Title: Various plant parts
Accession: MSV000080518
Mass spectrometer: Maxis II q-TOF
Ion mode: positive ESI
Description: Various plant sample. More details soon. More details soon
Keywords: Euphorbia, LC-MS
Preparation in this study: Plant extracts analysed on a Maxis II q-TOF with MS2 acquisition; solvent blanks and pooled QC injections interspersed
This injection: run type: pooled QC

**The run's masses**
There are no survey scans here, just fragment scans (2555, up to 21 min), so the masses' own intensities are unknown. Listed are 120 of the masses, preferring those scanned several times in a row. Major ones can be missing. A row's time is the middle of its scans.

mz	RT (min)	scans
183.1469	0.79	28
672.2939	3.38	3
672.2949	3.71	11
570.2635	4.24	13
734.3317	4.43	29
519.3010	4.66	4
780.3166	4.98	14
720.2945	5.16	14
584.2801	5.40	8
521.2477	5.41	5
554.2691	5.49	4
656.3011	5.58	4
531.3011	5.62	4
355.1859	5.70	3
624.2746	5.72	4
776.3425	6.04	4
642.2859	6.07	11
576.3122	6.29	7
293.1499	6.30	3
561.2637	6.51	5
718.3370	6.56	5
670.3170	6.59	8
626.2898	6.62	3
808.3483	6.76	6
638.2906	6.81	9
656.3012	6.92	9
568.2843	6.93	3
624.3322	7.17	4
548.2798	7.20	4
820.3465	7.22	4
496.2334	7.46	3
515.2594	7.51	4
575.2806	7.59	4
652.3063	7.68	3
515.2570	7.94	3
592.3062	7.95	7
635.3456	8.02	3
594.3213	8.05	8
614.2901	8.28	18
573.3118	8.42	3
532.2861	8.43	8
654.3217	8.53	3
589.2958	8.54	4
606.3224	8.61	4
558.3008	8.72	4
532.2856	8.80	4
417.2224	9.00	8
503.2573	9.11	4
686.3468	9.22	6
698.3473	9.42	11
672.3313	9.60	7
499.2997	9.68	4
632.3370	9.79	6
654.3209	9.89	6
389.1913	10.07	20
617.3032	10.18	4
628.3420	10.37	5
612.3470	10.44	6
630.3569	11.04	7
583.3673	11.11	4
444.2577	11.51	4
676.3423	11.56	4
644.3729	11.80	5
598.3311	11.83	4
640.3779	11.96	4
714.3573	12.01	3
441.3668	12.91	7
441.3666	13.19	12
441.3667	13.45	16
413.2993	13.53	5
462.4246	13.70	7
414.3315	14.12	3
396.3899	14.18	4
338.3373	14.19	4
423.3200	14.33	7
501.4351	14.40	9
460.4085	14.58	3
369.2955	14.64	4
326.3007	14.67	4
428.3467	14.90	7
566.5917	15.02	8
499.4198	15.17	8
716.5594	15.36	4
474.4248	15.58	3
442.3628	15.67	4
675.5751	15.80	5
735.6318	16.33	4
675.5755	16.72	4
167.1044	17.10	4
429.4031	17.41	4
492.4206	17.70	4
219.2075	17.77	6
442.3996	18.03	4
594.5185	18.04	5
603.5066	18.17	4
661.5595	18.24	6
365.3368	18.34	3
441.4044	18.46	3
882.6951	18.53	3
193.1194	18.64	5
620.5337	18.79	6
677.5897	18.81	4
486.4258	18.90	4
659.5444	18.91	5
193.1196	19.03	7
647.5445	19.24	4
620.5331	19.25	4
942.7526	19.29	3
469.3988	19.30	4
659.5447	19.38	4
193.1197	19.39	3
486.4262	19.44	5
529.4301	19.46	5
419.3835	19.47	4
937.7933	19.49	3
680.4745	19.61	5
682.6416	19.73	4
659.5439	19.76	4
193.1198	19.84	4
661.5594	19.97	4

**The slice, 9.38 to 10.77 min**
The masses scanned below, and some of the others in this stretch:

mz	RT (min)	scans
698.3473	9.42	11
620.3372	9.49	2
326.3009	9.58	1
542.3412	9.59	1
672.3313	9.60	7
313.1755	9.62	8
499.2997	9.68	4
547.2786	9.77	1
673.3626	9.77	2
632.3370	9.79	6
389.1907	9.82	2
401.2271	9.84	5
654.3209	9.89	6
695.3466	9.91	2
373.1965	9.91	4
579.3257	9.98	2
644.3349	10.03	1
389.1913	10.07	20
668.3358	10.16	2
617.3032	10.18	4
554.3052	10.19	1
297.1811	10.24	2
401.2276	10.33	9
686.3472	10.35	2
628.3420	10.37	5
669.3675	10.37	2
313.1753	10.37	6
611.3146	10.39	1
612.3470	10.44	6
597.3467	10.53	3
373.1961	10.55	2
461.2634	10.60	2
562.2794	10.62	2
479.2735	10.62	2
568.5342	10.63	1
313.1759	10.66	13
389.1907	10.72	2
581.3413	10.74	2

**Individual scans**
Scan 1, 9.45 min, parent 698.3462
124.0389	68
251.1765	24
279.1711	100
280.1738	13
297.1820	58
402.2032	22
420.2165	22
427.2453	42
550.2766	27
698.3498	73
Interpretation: C38H52NO11+; most likely C38H51NO11 as [M+H]+. No structure assigned. Confidence 0.85.
Annotated peaks: 124.0389 C6H6NO2+; 251.1765 C19H23+; 279.1711 C20H23O+; 297.1820 C20H25O2+; 402.2032 C26H28NO3+; 420.2165 C26H30NO4+; 427.2453 C26H35O5+; 550.2766 C32H40NO7+ (loss of C6H12O4); 698.3498 C38H52NO11+ (precursor)

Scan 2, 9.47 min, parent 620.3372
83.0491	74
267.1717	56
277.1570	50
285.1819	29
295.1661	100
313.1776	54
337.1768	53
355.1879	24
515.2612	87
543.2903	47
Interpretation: C33H50NO10+; most likely C33H46O10 as [M+NH4]+. No structure assigned. Confidence 0.99.
Annotated peaks: 83.0491 C5H7O+; 267.1717 C19H23O+; 277.1570 C20H21O+; 285.1819 C19H25O2+; 295.1661 C20H23O2+; 313.1776 C20H25O3+; 337.1768 C22H25O3+; 355.1879 C22H27O4+; 515.2612 C29H39O8+ (loss of C4H11NO2); 543.2903 C31H43O8+ (loss of C2H7NO2)

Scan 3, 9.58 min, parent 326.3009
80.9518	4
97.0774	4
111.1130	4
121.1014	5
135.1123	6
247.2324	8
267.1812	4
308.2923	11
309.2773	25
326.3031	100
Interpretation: Mass differences fit H2O to 308.2923. Fragments with one fitting formula: 97.0774 C5H9N2+. No formula scored well. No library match.

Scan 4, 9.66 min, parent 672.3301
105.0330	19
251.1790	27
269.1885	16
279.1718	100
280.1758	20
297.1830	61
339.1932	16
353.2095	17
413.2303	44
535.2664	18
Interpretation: C36H50NO11+; most likely C36H46O11 as [M+NH4]+. No structure assigned. This scan alone may not settle the call. Confidence 0.80.
Annotated peaks: 105.0330 C7H5O+; 251.1790 C19H23+; 269.1885 C19H25O+; 279.1718 C20H23O+; 297.1830 C20H25O2+; 339.1932 C22H27O3+; 353.2095 C23H29O3+; 413.2303 C25H33O5+; 535.2664 C32H39O7+ (loss of C4H11NO4)

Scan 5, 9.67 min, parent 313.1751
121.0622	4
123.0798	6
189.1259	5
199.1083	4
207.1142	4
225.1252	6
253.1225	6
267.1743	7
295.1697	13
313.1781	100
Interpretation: No formula scored well. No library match.

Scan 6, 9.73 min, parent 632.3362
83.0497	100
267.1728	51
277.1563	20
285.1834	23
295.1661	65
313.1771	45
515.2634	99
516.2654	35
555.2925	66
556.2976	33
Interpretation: Tentative composition C34H50NO10+. This scan alone may not settle the call. Confidence 0.71.
Annotated peaks: 83.0497 C5H7O+; 267.1728 C19H23O+; 277.1563 C20H21O+; 285.1834 C19H25O2+; 295.1661 C20H23O2+; 313.1771 C20H25O3+; 515.2634 C29H39O8+ (loss of C5H11NO2); 555.2925 C32H43O8+ (loss of C2H7NO2)

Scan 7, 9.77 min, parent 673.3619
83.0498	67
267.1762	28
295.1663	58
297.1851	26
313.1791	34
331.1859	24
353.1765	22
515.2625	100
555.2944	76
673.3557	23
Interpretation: Tentative formulas, best first: C41H50N2NaO5+, score 0.29; C37H53O11+, score 0.16. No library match.

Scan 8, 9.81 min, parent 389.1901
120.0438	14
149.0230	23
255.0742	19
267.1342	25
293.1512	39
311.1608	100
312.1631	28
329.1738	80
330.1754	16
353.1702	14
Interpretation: Tentative composition C22H29O6+. Confidence 0.76.
Annotated peaks: 149.0230 C8H5O3+; 267.1342 C18H19O2+ (loss of C4H10O4); 293.1512 C20H21O2+; 311.1608 C20H23O3+ (loss of C2H6O3); 329.1738 C20H25O4+ (loss of C2H4O2); 353.1702 C22H25O4+ (loss of 2 H2O)

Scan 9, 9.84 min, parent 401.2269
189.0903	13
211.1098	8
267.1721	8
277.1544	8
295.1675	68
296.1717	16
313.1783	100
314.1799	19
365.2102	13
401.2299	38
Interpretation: Tentative formulas, best first: C19H33N2O7+, score 0.12. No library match.

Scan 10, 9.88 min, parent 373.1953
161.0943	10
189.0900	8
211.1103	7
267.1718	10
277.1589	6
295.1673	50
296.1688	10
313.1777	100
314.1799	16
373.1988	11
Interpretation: C22H29O5+; most likely C22H28O5 as [M+H]+. No structure assigned. Confidence 0.72.
Annotated peaks: 161.0943 C11H13O+; 189.0900 C12H13O2+ (loss of C10H16O3); 211.1103 C15H15O+ (loss of C7H14O4); 267.1718 C19H23O+ (loss of C3H6O4); 277.1589 C20H21O+; 295.1673 C20H23O2+ (loss of C2H6O3); 313.1777 C20H25O3+ (loss of C2H4O2); 373.1988 C22H29O5+ (precursor)

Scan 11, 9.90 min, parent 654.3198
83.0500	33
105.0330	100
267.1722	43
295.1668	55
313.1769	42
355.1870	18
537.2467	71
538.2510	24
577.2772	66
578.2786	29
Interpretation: Ion formula C36H48NO10+; adduct and structure open. Confidence 1.00.
Annotated peaks: 83.0500 C5H7O+; 105.0330 C7H5O+; 267.1722 C19H23O+; 295.1668 C20H23O2+; 313.1769 C20H25O3+; 355.1870 C22H27O4+; 537.2467 C31H37O8+ (loss of C5H11NO2); 577.2772 C34H41O8+ (loss of C2H7NO2)

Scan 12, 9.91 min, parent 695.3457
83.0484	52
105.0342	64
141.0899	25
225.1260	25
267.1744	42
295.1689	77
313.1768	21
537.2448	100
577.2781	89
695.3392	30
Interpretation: Tentative composition C38H51N2O10+. Another ion of the same compound would help confirm this. Confidence 0.53.
Annotated peaks: 83.0484 C5H7O+; 105.0342 C7H5O+; 141.0899 C8H13O2+; 225.1260 C16H17O+; 267.1744 C19H23O+; 295.1689 C20H23O2+

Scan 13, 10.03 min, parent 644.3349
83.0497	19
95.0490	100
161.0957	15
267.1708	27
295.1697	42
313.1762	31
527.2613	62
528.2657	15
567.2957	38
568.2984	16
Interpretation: C35H50NO10+; most likely C35H46O10 as [M+NH4]+. No structure assigned. Confidence 0.93.
Annotated peaks: 83.0497 C5H7O+; 95.0490 C6H7O+; 161.0957 C11H13O+; 267.1708 C19H23O+; 295.1697 C20H23O2+; 313.1762 C20H25O3+; 527.2613 C30H39O8+ (loss of C5H11NO2); 567.2957 C33H43O8+ (loss of C2H7NO2)

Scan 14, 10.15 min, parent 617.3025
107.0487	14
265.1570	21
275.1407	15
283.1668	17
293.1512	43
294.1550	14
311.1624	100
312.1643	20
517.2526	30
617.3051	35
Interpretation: C35H46NaO8+; most likely C35H46O8 as [M+Na]+. No structure assigned. Another ion of the same compound would help confirm this. Confidence 0.84.
Annotated peaks: 107.0487 C7H7O+; 617.3051 C35H46NaO8+ (precursor)

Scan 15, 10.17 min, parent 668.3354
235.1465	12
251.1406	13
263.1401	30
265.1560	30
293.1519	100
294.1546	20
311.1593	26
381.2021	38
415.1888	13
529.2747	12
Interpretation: Ion formula C37H50NO10+; adduct and structure open. Confidence 0.93. Likely class: Prenol lipids.
Annotated peaks: 235.1465 C18H19+; 251.1406 C18H19O+; 263.1401 C19H19O+; 265.1560 C19H21O+; 293.1519 C20H21O2+; 381.2021 C24H29O4+; 415.1888 C27H27O4+; 529.2747 C30H41O8+ (loss of C7H9NO2)

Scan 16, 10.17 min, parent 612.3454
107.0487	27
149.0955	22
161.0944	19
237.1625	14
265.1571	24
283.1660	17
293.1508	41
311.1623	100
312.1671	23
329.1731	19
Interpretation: C35H50NO8+; most likely C35H46O8 as [M+NH4]+. No structure assigned. Confidence 0.98. Likely class: Prenol lipids.
Annotated peaks: 107.0487 C7H7O+; 149.0955 C10H13O+; 161.0944 C11H13O+; 237.1625 C18H21+; 265.1571 C19H21O+; 283.1660 C19H23O2+; 293.1508 C20H21O2+; 311.1623 C20H23O3+; 329.1731 C20H25O4+

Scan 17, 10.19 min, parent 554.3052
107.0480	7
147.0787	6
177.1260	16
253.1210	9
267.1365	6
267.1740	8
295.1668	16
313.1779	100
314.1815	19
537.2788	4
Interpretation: Tentative composition C32H44NO7+. Confidence 0.65.
Annotated peaks: 107.0480 C7H7O+; 147.0787 C10H11O+; 177.1260 C12H17O+; 253.1210 C17H17O2+; 267.1365 C18H19O2+; 267.1740 C19H23O+; 295.1668 C20H23O2+; 313.1779 C20H25O3+; 537.2788 C32H41O7+ (loss of NH3)

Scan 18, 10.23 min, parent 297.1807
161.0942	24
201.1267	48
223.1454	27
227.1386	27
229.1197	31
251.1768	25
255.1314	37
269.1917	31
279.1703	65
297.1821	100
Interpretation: Mass differences fit H2O to 279.1703, C3H6 to 255.1314, CH2O2 to 251.1768, C5H8 to 229.1197. Tentative formulas, best first: C15H25N2O4+, score 0.89. If right, neutral C15H24N2O4, [M+H]+. If C15H25N2O4+: assigned ions: 279.1703 C15H23N2O3+, 255.1314 C12H19N2O4+, 251.1768 C14H23N2O2+, 227.1386 C11H19N2O3+, 223.1454 C12H19N2O2+, 201.1267 C14H17O+, 161.0942 C11H13O+. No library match.

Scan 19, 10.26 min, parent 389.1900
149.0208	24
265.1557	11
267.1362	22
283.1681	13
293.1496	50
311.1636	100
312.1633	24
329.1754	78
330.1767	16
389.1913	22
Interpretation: C22H29O6+; most likely C22H28O6 as [M+H]+. No structure assigned. Confidence 0.71.
Annotated peaks: 265.1557 C19H21O+ (loss of C3H8O5); 267.1362 C18H19O2+ (loss of C4H10O4); 283.1681 C19H23O2+ (loss of C3H6O4); 293.1496 C20H21O2+; 311.1636 C20H23O3+ (loss of C2H6O3); 329.1754 C20H25O4+ (loss of C2H4O2); 389.1913 C22H29O6+ (precursor)

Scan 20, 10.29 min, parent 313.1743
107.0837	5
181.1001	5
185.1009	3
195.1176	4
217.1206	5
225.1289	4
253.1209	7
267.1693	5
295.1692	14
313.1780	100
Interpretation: Mass differences fit CH2O2 to 267.1693. No formula scored well. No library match.

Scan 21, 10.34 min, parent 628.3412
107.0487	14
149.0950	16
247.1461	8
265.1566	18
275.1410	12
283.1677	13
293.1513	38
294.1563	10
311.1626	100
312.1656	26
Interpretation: Tentative composition C35H50NO9+. Another ion of the same compound would help confirm this. Confidence 0.90.
Annotated peaks: 107.0487 C7H7O+; 149.0950 C10H13O+; 247.1461 C19H19+; 265.1566 C19H21O+; 275.1410 C20H19O+; 283.1677 C19H23O2+; 293.1513 C20H21O2+; 311.1626 C20H23O3+

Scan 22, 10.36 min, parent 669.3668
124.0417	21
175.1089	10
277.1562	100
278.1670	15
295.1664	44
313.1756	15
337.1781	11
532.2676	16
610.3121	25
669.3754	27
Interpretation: Tentative composition C37H53N2O9+. Another ion of the same compound would help confirm this. Confidence 0.63.
Annotated peaks: 175.1089 C7H15N2O3+; 669.3754 C37H53N2O9+ (precursor)

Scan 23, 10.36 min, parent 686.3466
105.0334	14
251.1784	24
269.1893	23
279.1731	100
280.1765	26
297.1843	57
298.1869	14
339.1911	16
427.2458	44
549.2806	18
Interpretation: C37H52NO11+; most likely C37H48O11 as [M+NH4]+. No structure assigned. Confidence 0.98.
Annotated peaks: 105.0334 C7H5O+; 251.1784 C19H23+; 269.1893 C19H25O+; 279.1731 C20H23O+; 297.1843 C20H25O2+; 339.1911 C22H27O3+; 427.2458 C26H35O5+; 549.2806 C33H41O7+ (loss of C4H11NO4)

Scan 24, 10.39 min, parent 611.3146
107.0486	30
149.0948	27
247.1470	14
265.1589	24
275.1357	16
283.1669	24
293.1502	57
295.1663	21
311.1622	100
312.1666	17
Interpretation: C35H47O9+; most likely C35H46O9 as [M+H]+. No structure assigned. This scan alone may not settle the call. Confidence 0.74.
Annotated peaks: 107.0486 C7H7O+; 149.0948 C10H13O+; 247.1470 C19H19+; 265.1589 C19H21O+; 283.1669 C19H23O2+; 293.1502 C20H21O2+; 295.1663 C20H23O2+; 311.1622 C20H23O3+

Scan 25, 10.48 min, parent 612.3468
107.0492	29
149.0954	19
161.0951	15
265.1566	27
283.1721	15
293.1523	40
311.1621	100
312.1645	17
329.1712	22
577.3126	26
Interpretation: C35H50NO8+; most likely C35H46O8 as [M+NH4]+. No structure assigned. Confidence 0.96.
Annotated peaks: 107.0492 C7H7O+; 149.0954 C10H13O+; 161.0951 C11H13O+; 265.1566 C19H21O+; 283.1721 C12H27O7+; 293.1523 C20H21O2+; 311.1621 C20H23O3+; 329.1712 C20H25O4+; 577.3126 C35H45O7+ (loss of H2O + NH3)

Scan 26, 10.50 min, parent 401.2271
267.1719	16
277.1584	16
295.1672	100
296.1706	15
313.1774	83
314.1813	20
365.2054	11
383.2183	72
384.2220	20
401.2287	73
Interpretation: Tentative composition C24H31O5+. The selected precursor is its M+2 isotope peak. Confidence 0.58.

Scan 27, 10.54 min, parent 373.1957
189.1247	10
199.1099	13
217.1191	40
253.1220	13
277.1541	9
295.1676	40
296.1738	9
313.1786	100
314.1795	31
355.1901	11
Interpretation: Tentative composition C22H29O5+. Confidence 0.55.
Annotated peaks: 199.1099 C14H15O+ (loss of C8H14O4); 253.1220 C17H17O2+ (loss of C5H12O3); 295.1676 C20H23O2+ (loss of C2H6O3); 313.1786 C20H25O3+ (loss of C2H4O2); 355.1901 C22H27O4+ (loss of H2O)

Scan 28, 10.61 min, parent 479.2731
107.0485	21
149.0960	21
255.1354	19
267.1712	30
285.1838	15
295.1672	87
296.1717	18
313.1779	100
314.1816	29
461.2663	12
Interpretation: C30H39O5+; most likely C30H38O5 as [M+H]+. No structure assigned. Confidence 0.78. Likely class: Prenol lipids.
Annotated peaks: 107.0485 C7H7O+; 149.0960 C10H13O+; 255.1354 C17H19O2+; 267.1712 C19H23O+; 285.1838 C19H25O2+ (loss of C11H14O3); 295.1672 C20H23O2+ (loss of C10H16O3); 313.1779 C20H25O3+ (loss of C10H14O2); 461.2663 C30H37O4+ (loss of H2O)

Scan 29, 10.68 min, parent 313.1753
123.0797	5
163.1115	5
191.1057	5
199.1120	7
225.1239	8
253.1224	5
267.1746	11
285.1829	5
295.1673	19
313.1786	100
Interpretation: Tentative composition C20H25O3+. Confidence 0.80.
Annotated peaks: 123.0797 C8H11O+ (loss of C12H14O2); 163.1115 C11H15O+ (loss of C9H10O2); 191.1057 C12H15O2+ (loss of C8H10O); 199.1120 C14H15O+ (loss of C6H10O2); 253.1224 C17H17O2+ (loss of C3H8O); 267.1746 C19H23O+ (loss of CH2O2); 285.1829 C19H25O2+ (loss of CO); 295.1673 C20H23O2+ (loss of H2O); 313.1786 C20H25O3+ (precursor)

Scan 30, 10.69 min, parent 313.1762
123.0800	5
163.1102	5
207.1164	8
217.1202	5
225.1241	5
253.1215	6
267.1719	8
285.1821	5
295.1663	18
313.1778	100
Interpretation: Tentative composition C20H25O3+. Confidence 0.76.
Annotated peaks: 123.0800 C8H11O+ (loss of C12H14O2); 163.1102 C11H15O+ (loss of C9H10O2); 207.1164 C16H15+ (loss of C4H10O3); 217.1202 C14H17O2+ (loss of C6H8O); 253.1215 C17H17O2+ (loss of C3H8O); 267.1719 C19H23O+ (loss of CH2O2); 285.1821 C19H25O2+ (loss of CO); 295.1663 C20H23O2+ (loss of H2O); 313.1778 C20H25O3+ (precursor)

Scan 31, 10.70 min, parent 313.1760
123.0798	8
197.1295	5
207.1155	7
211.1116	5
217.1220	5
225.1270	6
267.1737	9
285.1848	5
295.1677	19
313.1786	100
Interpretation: Tentative composition C20H25O3+. This scan alone may not settle the call. Confidence 0.84.
Annotated peaks: 123.0798 C8H11O+ (loss of C12H14O2); 207.1155 C16H15+ (loss of C4H10O3); 211.1116 C15H15O+ (loss of C5H10O2); 217.1220 C14H17O2+ (loss of C6H8O); 225.1270 C16H17O+ (loss of C4H8O2); 267.1737 C19H23O+ (loss of CH2O2); 285.1848 C19H25O2+ (loss of CO); 295.1677 C20H23O2+ (loss of H2O); 313.1786 C20H25O3+ (precursor)

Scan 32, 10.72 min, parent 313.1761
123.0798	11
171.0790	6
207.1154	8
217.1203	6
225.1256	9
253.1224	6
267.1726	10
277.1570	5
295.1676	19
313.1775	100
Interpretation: Tentative composition C20H25O3+. This scan alone may not settle the call. Confidence 0.82.
Annotated peaks: 123.0798 C8H11O+ (loss of C12H14O2); 171.0790 C12H11O+ (loss of C8H14O2); 207.1154 C16H15+ (loss of C4H10O3); 217.1203 C14H17O2+ (loss of C6H8O); 225.1256 C16H17O+ (loss of C4H8O2); 253.1224 C17H17O2+ (loss of C3H8O); 267.1726 C19H23O+ (loss of CH2O2); 277.1570 C20H21O+ (loss of 2 H2O); 295.1676 C20H23O2+ (loss of H2O); 313.1775 C20H25O3+ (precursor)

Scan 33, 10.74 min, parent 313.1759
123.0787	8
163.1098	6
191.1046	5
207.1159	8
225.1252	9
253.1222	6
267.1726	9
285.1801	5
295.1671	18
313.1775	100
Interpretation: Tentative composition C20H25O3+. This scan alone may not settle the call. Confidence 0.78.
Annotated peaks: 123.0787 C8H11O+ (loss of C12H14O2); 163.1098 C11H15O+ (loss of C9H10O2); 191.1046 C12H15O2+ (loss of C8H10O); 207.1159 C16H15+ (loss of C4H10O3); 225.1252 C16H17O+ (loss of C4H8O2); 253.1222 C17H17O2+ (loss of C3H8O); 267.1726 C19H23O+ (loss of CH2O2); 295.1671 C20H23O2+ (loss of H2O); 313.1775 C20H25O3+ (precursor)

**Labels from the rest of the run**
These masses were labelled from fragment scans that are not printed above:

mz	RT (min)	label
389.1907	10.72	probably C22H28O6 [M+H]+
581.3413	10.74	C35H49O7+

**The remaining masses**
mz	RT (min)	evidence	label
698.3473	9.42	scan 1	probably C38H51NO11 [M+H]+
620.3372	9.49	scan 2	probably C33H46O10 [M+NH4]+
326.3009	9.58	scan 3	not assigned
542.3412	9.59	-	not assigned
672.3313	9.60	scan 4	probably C36H46O11 [M+NH4]+
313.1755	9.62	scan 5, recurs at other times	not assigned (perhaps background, or a peak's tail)
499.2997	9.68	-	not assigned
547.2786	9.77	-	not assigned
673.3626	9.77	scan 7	not assigned
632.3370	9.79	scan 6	tentatively C34H50NO10+
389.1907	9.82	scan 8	tentatively C22H29O6+
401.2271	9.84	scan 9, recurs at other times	not assigned (perhaps background, or a peak's tail)
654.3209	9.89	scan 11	C36H48NO10+
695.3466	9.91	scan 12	tentatively C38H51N2O10+
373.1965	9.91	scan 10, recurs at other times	probably C22H28O5 [M+H]+ (perhaps background, or a peak's tail)
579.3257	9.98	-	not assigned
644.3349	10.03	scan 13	probably C35H46O10 [M+NH4]+
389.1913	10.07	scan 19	probably C22H28O6 [M+H]+
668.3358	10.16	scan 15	C37H50NO10+
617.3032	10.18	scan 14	probably C35H46O8 [M+Na]+
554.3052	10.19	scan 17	tentatively C32H44NO7+
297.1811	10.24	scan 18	not assigned
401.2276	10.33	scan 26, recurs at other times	perhaps an isotope peak of C24H31O5+ (perhaps background, or a peak's tail)
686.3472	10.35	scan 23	probably C37H48O11 [M+NH4]+
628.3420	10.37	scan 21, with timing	probably [M+NH4]+ of the molecule that gives 611.3146 (C35H46O9)
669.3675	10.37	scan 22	tentatively C37H53N2O9+
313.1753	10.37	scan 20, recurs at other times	not assigned (perhaps background, or a peak's tail)
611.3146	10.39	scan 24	probably C35H46O9 [M+H]+
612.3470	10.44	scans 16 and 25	probably C35H46O8 [M+NH4]+
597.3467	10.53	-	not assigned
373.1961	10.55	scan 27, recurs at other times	tentatively C22H29O5+ (perhaps background, or a peak's tail)
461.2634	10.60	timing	probably [M+H-H2O]+ of the molecule that gives 479.2735 (C30H38O5)
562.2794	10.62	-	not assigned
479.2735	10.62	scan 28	probably C30H38O5 [M+H]+
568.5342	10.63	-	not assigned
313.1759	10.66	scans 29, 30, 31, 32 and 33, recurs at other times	tentatively C20H25O3+ (perhaps background, or a peak's tail)

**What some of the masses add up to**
- At 10.39 min, 2 masses probably come from one molecule, C35H46O9: 611.3146 [M+H]+ and 628.3420 [M+NH4]+.
- At 10.62 min, 2 masses probably come from one molecule, C30H38O5: 479.2735 [M+H]+ and 461.2634 [M+H-H2O]+.